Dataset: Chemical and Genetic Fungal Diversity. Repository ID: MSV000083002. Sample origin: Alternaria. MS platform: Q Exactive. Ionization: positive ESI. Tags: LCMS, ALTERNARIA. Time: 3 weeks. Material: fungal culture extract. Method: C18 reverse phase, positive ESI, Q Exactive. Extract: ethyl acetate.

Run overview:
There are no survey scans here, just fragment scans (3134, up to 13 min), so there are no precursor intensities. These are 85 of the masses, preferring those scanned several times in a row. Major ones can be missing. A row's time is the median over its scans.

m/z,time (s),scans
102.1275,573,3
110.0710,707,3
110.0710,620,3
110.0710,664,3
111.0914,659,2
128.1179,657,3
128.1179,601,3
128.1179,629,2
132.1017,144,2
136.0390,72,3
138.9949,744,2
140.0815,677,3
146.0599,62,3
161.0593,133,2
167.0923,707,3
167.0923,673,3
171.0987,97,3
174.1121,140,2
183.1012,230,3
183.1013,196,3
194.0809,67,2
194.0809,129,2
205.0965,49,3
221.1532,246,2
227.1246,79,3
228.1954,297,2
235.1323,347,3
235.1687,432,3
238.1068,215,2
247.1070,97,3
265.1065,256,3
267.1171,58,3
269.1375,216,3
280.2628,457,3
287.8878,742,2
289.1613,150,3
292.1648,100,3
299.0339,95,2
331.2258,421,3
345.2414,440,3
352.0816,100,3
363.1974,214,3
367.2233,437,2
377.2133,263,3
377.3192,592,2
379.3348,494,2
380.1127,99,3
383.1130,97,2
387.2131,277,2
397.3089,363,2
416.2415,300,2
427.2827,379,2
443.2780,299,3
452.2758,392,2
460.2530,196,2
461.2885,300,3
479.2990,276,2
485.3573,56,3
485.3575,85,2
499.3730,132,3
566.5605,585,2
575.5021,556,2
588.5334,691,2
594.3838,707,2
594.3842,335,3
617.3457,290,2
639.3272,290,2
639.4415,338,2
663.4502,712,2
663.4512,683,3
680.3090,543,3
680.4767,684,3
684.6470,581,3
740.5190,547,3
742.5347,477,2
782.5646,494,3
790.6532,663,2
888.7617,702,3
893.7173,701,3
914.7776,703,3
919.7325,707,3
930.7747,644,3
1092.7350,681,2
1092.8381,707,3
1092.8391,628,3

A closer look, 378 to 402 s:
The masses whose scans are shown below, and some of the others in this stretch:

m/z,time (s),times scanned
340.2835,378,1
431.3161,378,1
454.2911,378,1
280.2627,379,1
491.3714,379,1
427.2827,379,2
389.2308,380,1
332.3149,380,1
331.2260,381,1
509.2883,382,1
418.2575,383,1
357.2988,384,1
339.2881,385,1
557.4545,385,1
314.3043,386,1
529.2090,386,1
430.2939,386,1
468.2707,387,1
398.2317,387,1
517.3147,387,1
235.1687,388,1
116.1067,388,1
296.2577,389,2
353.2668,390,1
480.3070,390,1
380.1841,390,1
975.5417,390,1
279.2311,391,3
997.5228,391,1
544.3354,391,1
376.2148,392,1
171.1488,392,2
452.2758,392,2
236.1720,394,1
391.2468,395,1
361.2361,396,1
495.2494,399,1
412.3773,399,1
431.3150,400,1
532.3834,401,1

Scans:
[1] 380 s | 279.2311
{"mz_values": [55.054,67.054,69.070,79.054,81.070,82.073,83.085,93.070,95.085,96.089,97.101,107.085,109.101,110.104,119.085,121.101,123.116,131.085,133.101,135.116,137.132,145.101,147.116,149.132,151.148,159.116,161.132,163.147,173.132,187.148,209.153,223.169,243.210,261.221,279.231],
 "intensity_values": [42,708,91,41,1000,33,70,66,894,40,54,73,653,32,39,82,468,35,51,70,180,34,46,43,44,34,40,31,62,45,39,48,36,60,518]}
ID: The ion is C18H31O2+. Estimated probability 1.00. Likely class: Fatty Acyls.
Peak assignments:
m/z 279.231 C18H31O2+ precursor
m/z 261.221 C18H29O+ (H2O lost)
m/z 223.169 C14H23O2+ (C4H8 lost)
m/z 161.132 C12H17+
m/z 151.148 C11H19+
m/z 149.132 C11H17+
m/z 147.116 C11H15+
m/z 137.132 C10H17+
m/z 135.116 C10H15+
m/z 133.101 C10H13+
m/z 123.116 C9H15+
m/z 121.101 C9H13+
m/z 109.101 C8H13+
m/z 107.085 C8H11+
m/z 97.101 C7H13+
m/z 95.085 C7H11+
m/z 93.070 C7H9+
m/z 83.085 C6H11+
m/z 81.070 C6H9+
m/z 79.054 C6H7+
m/z 69.070 C5H9+
m/z 67.054 C5H7+
m/z 55.054 C4H7+

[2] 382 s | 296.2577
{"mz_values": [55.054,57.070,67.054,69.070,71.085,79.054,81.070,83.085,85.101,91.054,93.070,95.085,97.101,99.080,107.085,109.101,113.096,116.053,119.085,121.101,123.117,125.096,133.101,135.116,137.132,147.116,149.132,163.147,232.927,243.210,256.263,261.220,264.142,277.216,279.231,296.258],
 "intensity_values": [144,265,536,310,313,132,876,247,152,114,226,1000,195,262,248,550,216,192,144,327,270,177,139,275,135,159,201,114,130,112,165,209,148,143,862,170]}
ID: The ion is C18H34NO2+. Estimated probability 0.99.
Peak assignments:
m/z 296.258 C18H34NO2+ precursor
m/z 279.231 C18H31O2+ (NH3 lost)
m/z 261.220 C18H29O+ (H2O + NH3 lost)
m/z 243.210 C18H27+ (2 H2O + NH3 lost)
m/z 163.147 C12H19+
m/z 149.132 C11H17+
m/z 147.116 C11H15+
m/z 137.132 C10H17+
m/z 135.116 C10H15+
m/z 133.101 C10H13+
m/z 125.096 C8H13O+
m/z 123.117 C9H15+
m/z 121.101 C9H13+
m/z 119.085 C9H11+
m/z 113.096 C7H13O+
m/z 109.101 C8H13+
m/z 107.085 C8H11+
m/z 99.080 C6H11O+
m/z 97.101 C7H13+
m/z 95.085 C7H11+
m/z 93.070 C7H9+
m/z 91.054 C7H7+
m/z 85.101 C6H13+
m/z 83.085 C6H11+
m/z 81.070 C6H9+
m/z 79.054 C6H7+
m/z 71.085 C5H11+
m/z 69.070 C5H9+
m/z 67.054 C5H7+
m/z 57.070 C4H9+
m/z 55.054 C4H7+

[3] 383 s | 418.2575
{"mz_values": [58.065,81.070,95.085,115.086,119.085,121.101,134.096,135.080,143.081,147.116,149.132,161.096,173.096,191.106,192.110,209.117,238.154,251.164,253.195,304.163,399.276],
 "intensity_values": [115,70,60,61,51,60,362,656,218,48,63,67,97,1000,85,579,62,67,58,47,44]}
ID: The ion is C24H36NO5+. Estimated probability 0.99. Likely class: Benzene and substituted derivatives.
Peak assignments:
m/z 253.195 C19H25+
m/z 251.164 C15H23O3+
m/z 209.117 C12H17O3+
m/z 191.106 C12H15O2+
m/z 173.096 C12H13O+
m/z 161.096 C11H13O+
m/z 149.132 C11H17+
m/z 147.116 C11H15+
m/z 135.080 C9H11O+
m/z 121.101 C9H13+
m/z 119.085 C9H11+
m/z 95.085 C7H11+
m/z 81.070 C6H9+

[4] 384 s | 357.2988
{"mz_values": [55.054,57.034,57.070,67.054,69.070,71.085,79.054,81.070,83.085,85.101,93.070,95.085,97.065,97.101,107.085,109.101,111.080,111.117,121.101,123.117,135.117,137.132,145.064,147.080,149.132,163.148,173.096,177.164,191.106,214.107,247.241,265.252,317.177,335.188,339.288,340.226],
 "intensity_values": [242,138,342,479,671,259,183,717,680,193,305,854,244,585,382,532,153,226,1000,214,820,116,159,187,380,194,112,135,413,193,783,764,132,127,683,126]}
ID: The ion is C21H41O4+. Estimated probability 1.00.
Peak assignments:
m/z 339.288 C21H39O3+ (H2O lost)
m/z 265.252 C18H33O+ (C3H8O3 lost)
m/z 247.241 C18H31+
m/z 177.164 C13H21+
m/z 163.148 C12H19+
m/z 149.132 C11H17+
m/z 147.080 C10H11O+
m/z 137.132 C10H17+
m/z 135.117 C10H15+
m/z 123.117 C9H15+
m/z 121.101 C9H13+
m/z 111.117 C8H15+
m/z 111.080 C7H11O+
m/z 109.101 C8H13+
m/z 107.085 C8H11+
m/z 97.101 C7H13+
m/z 97.065 C6H9O+
m/z 95.085 C7H11+
m/z 93.070 C7H9+
m/z 85.101 C6H13+
m/z 83.085 C6H11+
m/z 81.070 C6H9+
m/z 79.054 C6H7+
m/z 71.085 C5H11+
m/z 69.070 C5H9+
m/z 67.054 C5H7+
m/z 57.070 C4H9+
m/z 57.034 C3H5O+
m/z 55.054 C4H7+

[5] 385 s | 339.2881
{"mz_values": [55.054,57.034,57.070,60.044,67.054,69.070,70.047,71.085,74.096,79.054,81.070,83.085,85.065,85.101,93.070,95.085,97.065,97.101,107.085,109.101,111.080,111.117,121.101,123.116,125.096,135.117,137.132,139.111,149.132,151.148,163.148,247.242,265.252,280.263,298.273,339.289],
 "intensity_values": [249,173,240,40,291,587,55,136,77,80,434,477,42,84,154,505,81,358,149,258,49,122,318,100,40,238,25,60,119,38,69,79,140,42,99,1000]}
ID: The ion is C21H39O3+. Estimated probability 1.00.
Peak assignments:
m/z 339.289 C21H39O3+ precursor
m/z 265.252 C18H33O+ (C3H6O2 lost)
m/z 247.242 C18H31+ (C3H8O3 lost)
m/z 163.148 C12H19+
m/z 151.148 C11H19+
m/z 149.132 C11H17+
m/z 139.111 C9H15O+
m/z 137.132 C10H17+
m/z 135.117 C10H15+
m/z 125.096 C8H13O+
m/z 123.116 C9H15+
m/z 121.101 C9H13+
m/z 111.117 C8H15+
m/z 111.080 C7H11O+
m/z 109.101 C8H13+
m/z 107.085 C8H11+
m/z 97.101 C7H13+
m/z 97.065 C6H9O+
m/z 95.085 C7H11+
m/z 93.070 C7H9+
m/z 85.101 C6H13+
m/z 85.065 C5H9O+
m/z 83.085 C6H11+
m/z 81.070 C6H9+
m/z 79.054 C6H7+
m/z 71.085 C5H11+
m/z 69.070 C5H9+
m/z 67.054 C5H7+
m/z 57.070 C4H9+
m/z 57.034 C3H5O+
m/z 55.054 C4H7+

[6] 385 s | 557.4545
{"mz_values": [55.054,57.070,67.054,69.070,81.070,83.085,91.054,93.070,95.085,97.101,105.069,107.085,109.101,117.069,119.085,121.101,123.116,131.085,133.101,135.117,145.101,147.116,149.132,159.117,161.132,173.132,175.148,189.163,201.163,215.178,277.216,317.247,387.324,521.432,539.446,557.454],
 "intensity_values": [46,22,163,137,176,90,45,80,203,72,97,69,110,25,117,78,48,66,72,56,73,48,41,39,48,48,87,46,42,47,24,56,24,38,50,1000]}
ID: The ion is C36H61O4+. Estimated probability 1.00. Likely class: Fatty Acyls.
Peak assignments:
m/z 557.454 C36H61O4+ precursor
m/z 539.446 C36H59O3+ (H2O lost)
m/z 387.324 C26H43O2+
m/z 317.247 C21H33O2+
m/z 277.216 C18H29O2+
m/z 215.178 C16H23+
m/z 201.163 C15H21+
m/z 189.163 C14H21+
m/z 175.148 C13H19+
m/z 173.132 C13H17+
m/z 161.132 C12H17+
m/z 159.117 C12H15+
m/z 149.132 C11H17+
m/z 147.116 C11H15+
m/z 145.101 C11H13+
m/z 135.117 C10H15+
m/z 133.101 C10H13+
m/z 131.085 C10H11+
m/z 123.116 C9H15+
m/z 121.101 C9H13+
m/z 119.085 C9H11+
m/z 117.069 C9H9+
m/z 109.101 C8H13+
m/z 107.085 C8H11+
m/z 105.069 C8H9+
m/z 97.101 C7H13+
m/z 95.085 C7H11+
m/z 93.070 C7H9+
m/z 91.054 C7H7+
m/z 83.085 C6H11+
m/z 81.070 C6H9+
m/z 69.070 C5H9+
m/z 67.054 C5H7+
m/z 57.070 C4H9+
m/z 55.054 C4H7+

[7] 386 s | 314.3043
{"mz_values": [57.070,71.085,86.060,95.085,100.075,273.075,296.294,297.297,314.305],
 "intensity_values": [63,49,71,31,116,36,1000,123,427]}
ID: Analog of SPB 18:0;O; mass difference +27.9949, +CO. (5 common, 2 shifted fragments) So [M+H]+ of C19H39NO2. Treat the relationship as a lead only.
Peak assignments:
m/z 314.305 C19H40NO2+ precursor
m/z 296.294 C19H38NO+ (H2O lost)
m/z 86.060 C4H8NO+
m/z 71.085 C5H11+
m/z 57.070 C4H9+

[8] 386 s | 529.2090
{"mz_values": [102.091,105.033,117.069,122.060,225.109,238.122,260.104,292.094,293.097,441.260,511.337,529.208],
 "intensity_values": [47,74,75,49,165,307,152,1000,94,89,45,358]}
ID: Tentative: Asperphenamate (C32H30N2O4, [M+Na]+), O=C(NC(COC(=O)C(Cc1ccccc1)NC(=O)c1ccccc1)Cc1ccccc1)c1ccccc1, or a close isomer.
Peak assignments:
m/z 529.208 C32H30N2NaO4+ precursor
m/z 292.094 C16H15NNaO3+
m/z 260.104 C16H15NNaO+
m/z 238.122 C16H16NO+
m/z 122.060 C7H8NO+
m/z 117.069 C9H9+
m/z 105.033 C7H5O+

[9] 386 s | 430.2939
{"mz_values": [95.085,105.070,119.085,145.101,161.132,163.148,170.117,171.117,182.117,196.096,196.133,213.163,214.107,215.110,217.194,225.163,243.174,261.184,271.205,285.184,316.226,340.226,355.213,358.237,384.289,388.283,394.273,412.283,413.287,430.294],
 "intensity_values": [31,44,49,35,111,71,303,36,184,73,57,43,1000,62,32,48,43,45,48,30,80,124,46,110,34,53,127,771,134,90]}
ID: Level 2: C26H39NO4 | [M+H]+ | CCC(C)c1c(O)c(C(=O)C2C3C(C)CC(C)CC3C=CC2C2(C)OC2C)c(O)n1C.
Peak assignments:
m/z 430.294 C26H40NO4+ precursor
m/z 412.283 C26H38NO3+ (H2O lost)
m/z 394.273 C26H36NO2+ (2 H2O lost)
m/z 388.283 C24H38NO3+ (C2H2O lost)
m/z 384.289 C25H38NO2+ (CH2O2 lost)
m/z 358.237 C22H32NO3+ (C4H8O lost)
m/z 340.226 C22H30NO2+ (C4H10O2 lost)
m/z 316.226 C20H30NO2+
m/z 285.184 C19H25O2+
m/z 261.184 C17H25O2+
m/z 243.174 C17H23O+
m/z 225.163 C17H21+
m/z 217.194 C16H25+
m/z 214.107 C10H16NO4+
m/z 213.163 C16H21+
m/z 196.133 C11H18NO2+
m/z 196.096 C10H14NO3+
m/z 182.117 C10H16NO2+
m/z 171.117 C13H15+
m/z 170.117 C9H16NO2+
m/z 163.148 C12H19+
m/z 161.132 C12H17+
m/z 145.101 C11H13+
m/z 119.085 C9H11+
m/z 105.070 C8H9+
m/z 95.085 C7H11+

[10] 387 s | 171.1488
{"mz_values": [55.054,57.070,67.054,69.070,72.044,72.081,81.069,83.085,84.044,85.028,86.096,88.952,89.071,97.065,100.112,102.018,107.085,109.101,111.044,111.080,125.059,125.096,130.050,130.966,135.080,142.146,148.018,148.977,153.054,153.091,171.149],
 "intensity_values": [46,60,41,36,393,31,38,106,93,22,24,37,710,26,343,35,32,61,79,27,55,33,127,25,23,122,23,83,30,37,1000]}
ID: Likely formula C9H18N2O ([M+H]+, ion C9H19N2O+). Estimated probability 0.91.
Peak assignments:
m/z 171.149 C9H19N2O+ precursor
m/z 125.096 C8H13O+ (CH6N2 lost)
m/z 109.101 C8H13+ (CH6N2O lost)
m/z 107.085 C8H11+
m/z 100.112 C6H14N+ (C3H5NO lost)
m/z 89.071 C3H9N2O+ (C6H10 lost)
m/z 84.044 C4H6NO+ (C5H13N lost)
m/z 83.085 C6H11+ (C3H8N2O lost)
m/z 81.069 C6H9+ (C3H10N2O lost)
m/z 72.081 C4H10N+ (C5H9NO lost)
m/z 72.044 C3H6NO+ (C6H13N lost)
m/z 69.070 C5H9+
m/z 67.054 C5H7+
m/z 57.070 C4H9+
m/z 55.054 C4H7+
Structure candidates for C9H18N2O [M+H]+, most likely first:
0.14 3-Cyclohexyl-1,1-dimethylurea, CN(C)C(=O)NC1CCCCC1
0.86 not listed

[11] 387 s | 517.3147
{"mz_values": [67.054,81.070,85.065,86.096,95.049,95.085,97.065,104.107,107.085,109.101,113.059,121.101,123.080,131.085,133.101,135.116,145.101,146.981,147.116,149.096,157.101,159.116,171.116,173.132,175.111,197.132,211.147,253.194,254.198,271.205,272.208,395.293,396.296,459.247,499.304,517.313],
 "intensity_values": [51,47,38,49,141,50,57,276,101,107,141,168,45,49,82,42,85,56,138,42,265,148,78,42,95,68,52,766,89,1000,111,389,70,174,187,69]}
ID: Likely formula C30H44O7 ([M+H]+, ion C30H45O7+). Estimated probability 0.98.
Peak assignments:
m/z 517.313 C30H45O7+ precursor
m/z 499.304 C30H43O6+ (H2O lost)
m/z 395.293 C27H39O2+
m/z 271.205 C19H27O+
m/z 253.194 C19H25+
m/z 211.147 C16H19+
m/z 197.132 C15H17+
m/z 175.111 C12H15O+
m/z 173.132 C13H17+
m/z 171.116 C13H15+
m/z 159.116 C12H15+
m/z 157.101 C12H13+
m/z 149.096 C10H13O+
m/z 147.116 C11H15+
m/z 145.101 C11H13+
m/z 135.116 C10H15+
m/z 133.101 C10H13+
m/z 131.085 C10H11+
m/z 123.080 C8H11O+
m/z 121.101 C9H13+
m/z 113.059 C6H9O2+
m/z 109.101 C8H13+
m/z 107.085 C8H11+
m/z 97.065 C6H9O+
m/z 95.085 C7H11+
m/z 95.049 C6H7O+
m/z 81.070 C6H9+
m/z 67.054 C5H7+

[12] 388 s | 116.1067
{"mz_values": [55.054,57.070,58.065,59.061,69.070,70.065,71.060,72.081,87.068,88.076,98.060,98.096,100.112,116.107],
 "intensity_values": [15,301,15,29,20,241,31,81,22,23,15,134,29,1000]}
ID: The ion is C6H14NO+. Estimated probability 1.00.
Peak assignments:
m/z 116.107 C6H14NO+ precursor
m/z 98.096 C6H12N+ (H2O lost)
m/z 88.076 C4H10NO+ (C2H4 lost)
m/z 72.081 C4H10N+ (C2H4O lost)
m/z 70.065 C4H8N+ (C2H6O lost)
m/z 69.070 C5H9+ (CH5NO lost)
m/z 58.065 C3H8N+ (C3H6O lost)
m/z 57.070 C4H9+ (C2H5NO lost)
m/z 55.054 C4H7+ (C2H7NO lost)

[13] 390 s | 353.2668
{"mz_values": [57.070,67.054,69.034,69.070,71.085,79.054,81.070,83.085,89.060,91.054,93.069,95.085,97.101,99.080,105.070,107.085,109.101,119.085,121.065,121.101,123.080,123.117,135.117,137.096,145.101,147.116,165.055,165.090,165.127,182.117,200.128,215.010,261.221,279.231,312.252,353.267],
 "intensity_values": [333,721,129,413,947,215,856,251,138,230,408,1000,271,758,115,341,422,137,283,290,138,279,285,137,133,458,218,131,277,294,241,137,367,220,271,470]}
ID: The ion is C21H37O4+. Estimated probability 1.00.
Peak assignments:
m/z 353.267 C21H37O4+ precursor
m/z 279.231 C18H31O2+ (C3H6O2 lost)
m/z 261.221 C18H29O+ (C3H8O3 lost)
m/z 165.127 C11H17O+
m/z 165.090 C10H13O2+
m/z 165.055 C9H9O3+
m/z 147.116 C11H15+
m/z 145.101 C11H13+
m/z 137.096 C9H13O+
m/z 135.117 C10H15+
m/z 123.117 C9H15+
m/z 123.080 C8H11O+
m/z 121.101 C9H13+
m/z 121.065 C8H9O+
m/z 119.085 C9H11+
m/z 109.101 C8H13+
m/z 107.085 C8H11+
m/z 105.070 C8H9+
m/z 99.080 C6H11O+
m/z 97.101 C7H13+
m/z 95.085 C7H11+
m/z 93.069 C7H9+
m/z 91.054 C7H7+
m/z 83.085 C6H11+
m/z 81.070 C6H9+
m/z 79.054 C6H7+
m/z 71.085 C5H11+
m/z 69.070 C5H9+
m/z 69.034 C4H5O+
m/z 67.054 C5H7+
m/z 57.070 C4H9+

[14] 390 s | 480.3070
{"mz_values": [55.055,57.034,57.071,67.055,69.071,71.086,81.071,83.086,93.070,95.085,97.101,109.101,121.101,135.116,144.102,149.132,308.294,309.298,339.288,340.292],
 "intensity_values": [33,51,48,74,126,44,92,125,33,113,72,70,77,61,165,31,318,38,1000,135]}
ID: lysophosphatidylethanolamine; LPE 18:1; C23H46NO7P; [M+H]+.
Peak assignments:
m/z 339.288 C21H39O3+
m/z 308.294 C20H38NO+
m/z 144.102 C7H14NO2+
m/z 135.116 C10H15+
m/z 121.101 C9H13+
m/z 109.101 C8H13+
m/z 97.101 C7H13+
m/z 95.085 C7H11+
m/z 83.086 C6H11+
m/z 81.071 C6H9+
m/z 71.086 C5H11+
m/z 69.071 C5H9+
m/z 67.055 C5H7+

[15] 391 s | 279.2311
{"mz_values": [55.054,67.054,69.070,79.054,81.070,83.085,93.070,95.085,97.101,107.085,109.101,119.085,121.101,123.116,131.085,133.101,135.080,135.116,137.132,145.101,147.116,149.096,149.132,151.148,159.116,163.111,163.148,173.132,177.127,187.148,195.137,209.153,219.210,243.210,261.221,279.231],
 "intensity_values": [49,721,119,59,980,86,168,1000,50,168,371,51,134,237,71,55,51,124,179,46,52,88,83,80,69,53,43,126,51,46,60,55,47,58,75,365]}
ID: The ion is C18H31O2+. Estimated probability 1.00. Likely class: Fatty Acyls.
Peak assignments:
m/z 279.231 C18H31O2+ precursor
m/z 261.221 C18H29O+ (H2O lost)
m/z 243.210 C18H27+ (2 H2O lost)
m/z 219.210 C16H27+ (C2H4O2 lost)
m/z 209.153 C13H21O2+ (C5H10 lost)
m/z 195.137 C12H19O2+ (C6H12 lost)
m/z 177.127 C12H17O+
m/z 163.148 C12H19+
m/z 163.111 C11H15O+
m/z 151.148 C11H19+
m/z 149.132 C11H17+
m/z 149.096 C10H13O+
m/z 147.116 C11H15+
m/z 145.101 C11H13+
m/z 137.132 C10H17+
m/z 135.116 C10H15+
m/z 135.080 C9H11O+
m/z 133.101 C10H13+
m/z 131.085 C10H11+
m/z 123.116 C9H15+
m/z 121.101 C9H13+
m/z 119.085 C9H11+
m/z 109.101 C8H13+
m/z 107.085 C8H11+
m/z 97.101 C7H13+
m/z 95.085 C7H11+
m/z 93.070 C7H9+
m/z 83.085 C6H11+
m/z 81.070 C6H9+
m/z 79.054 C6H7+
m/z 69.070 C5H9+
m/z 67.054 C5H7+
m/z 55.054 C4H7+

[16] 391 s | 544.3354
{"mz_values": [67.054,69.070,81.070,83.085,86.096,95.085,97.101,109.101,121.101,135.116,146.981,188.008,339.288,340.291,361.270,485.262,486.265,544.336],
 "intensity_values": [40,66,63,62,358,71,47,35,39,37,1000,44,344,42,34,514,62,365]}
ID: [M+Na]+ of LPC 18:1, C26H52NO7P. Estimated probability 0.91.
Peak assignments:
m/z 544.336 C26H52NNaO7P+ precursor
m/z 485.262 C23H43NaO7P+ (C3H9N lost)
m/z 339.288 C21H39O3+
m/z 188.008 C4H8NNaO4P+
m/z 146.981 C2H5NaO4P+
m/z 97.101 C7H13+
m/z 95.085 C7H11+
m/z 86.096 C5H12N+
m/z 83.085 C6H11+
m/z 81.070 C6H9+
m/z 69.070 C5H9+

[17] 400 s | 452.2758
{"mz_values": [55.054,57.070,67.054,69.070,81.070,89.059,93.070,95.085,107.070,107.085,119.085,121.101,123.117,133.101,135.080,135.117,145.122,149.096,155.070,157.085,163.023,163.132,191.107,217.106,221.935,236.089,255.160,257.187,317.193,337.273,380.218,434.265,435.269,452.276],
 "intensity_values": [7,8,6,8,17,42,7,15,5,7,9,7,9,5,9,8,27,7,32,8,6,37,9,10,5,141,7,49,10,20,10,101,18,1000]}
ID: Likely formula C26H39NO4 ([M+Na]+, ion C26H39NNaO4+). Estimated probability 0.95.
Peak assignments:
m/z 452.276 C26H39NNaO4+ precursor
m/z 434.265 C26H37NNaO3+ (H2O lost)
m/z 380.218 C22H31NNaO3+ (C4H8O lost)
m/z 337.273 C21H37O3+
m/z 257.187 C16H26NaO+
m/z 236.089 C10H15NNaO4+
m/z 191.107 C12H15O2+
m/z 163.132 C8H19O3+
m/z 157.085 C8H13O3+
m/z 155.070 C8H11O3+
m/z 149.096 C10H13O+
m/z 145.122 C8H17O2+
m/z 135.117 C10H15+
m/z 135.080 C9H11O+
m/z 123.117 C9H15+
m/z 121.101 C9H13+
m/z 119.085 C9H11+
m/z 107.085 C8H11+
m/z 95.085 C7H11+
m/z 93.070 C7H9+
m/z 81.070 C6H9+
m/z 69.070 C5H9+
m/z 67.054 C5H7+
m/z 57.070 C4H9+
m/z 55.054 C4H7+

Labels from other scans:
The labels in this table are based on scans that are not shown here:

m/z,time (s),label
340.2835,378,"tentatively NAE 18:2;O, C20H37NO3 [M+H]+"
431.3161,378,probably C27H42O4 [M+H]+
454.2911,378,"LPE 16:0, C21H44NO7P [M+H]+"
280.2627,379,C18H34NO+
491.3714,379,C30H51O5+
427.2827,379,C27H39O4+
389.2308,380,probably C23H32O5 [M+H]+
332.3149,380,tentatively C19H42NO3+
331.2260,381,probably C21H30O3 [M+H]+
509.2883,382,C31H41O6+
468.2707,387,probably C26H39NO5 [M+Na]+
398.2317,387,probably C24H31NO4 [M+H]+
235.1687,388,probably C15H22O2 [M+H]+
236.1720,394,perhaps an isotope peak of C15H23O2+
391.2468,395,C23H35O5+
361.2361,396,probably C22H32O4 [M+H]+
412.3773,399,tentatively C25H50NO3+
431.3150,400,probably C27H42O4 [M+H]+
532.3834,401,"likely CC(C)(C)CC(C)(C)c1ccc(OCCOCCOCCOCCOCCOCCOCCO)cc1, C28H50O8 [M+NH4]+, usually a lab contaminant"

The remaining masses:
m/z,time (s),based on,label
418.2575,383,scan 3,C24H36NO5+
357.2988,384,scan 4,C21H41O4+
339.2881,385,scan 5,C21H39O3+
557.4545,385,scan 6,C36H61O4+
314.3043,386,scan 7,probably C19H39NO2 [M+H]+
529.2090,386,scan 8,"tentatively Asperphenamate or an isomer, C32H30N2O4 [M+Na]+"
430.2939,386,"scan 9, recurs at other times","putatively CCC(C)c1c(O)c(C(=O)C2C3C(C)CC(C)CC3C=CC2C2(C)OC2C)c(O)n1C, C26H39NO4 [M+H]+ (perhaps background, or a peak's tail)"
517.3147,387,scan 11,probably C30H44O7 [M+H]+
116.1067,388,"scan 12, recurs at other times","C6H14NO+ (perhaps background, or a peak's tail)"
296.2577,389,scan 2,C18H34NO2+
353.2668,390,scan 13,C21H37O4+
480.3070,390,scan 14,"LPE 18:1, C23H46NO7P [M+H]+"
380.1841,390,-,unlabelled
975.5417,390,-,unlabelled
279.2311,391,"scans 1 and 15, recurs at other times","C18H31O2+ (perhaps background, or a peak's tail)"
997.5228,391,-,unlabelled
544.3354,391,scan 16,"LPC 18:1, C26H52NO7P [M+Na]+"
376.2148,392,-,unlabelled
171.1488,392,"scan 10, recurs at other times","probably C9H18N2O [M+H]+ (perhaps background, or a peak's tail)"
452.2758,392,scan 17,probably C26H39NO4 [M+Na]+
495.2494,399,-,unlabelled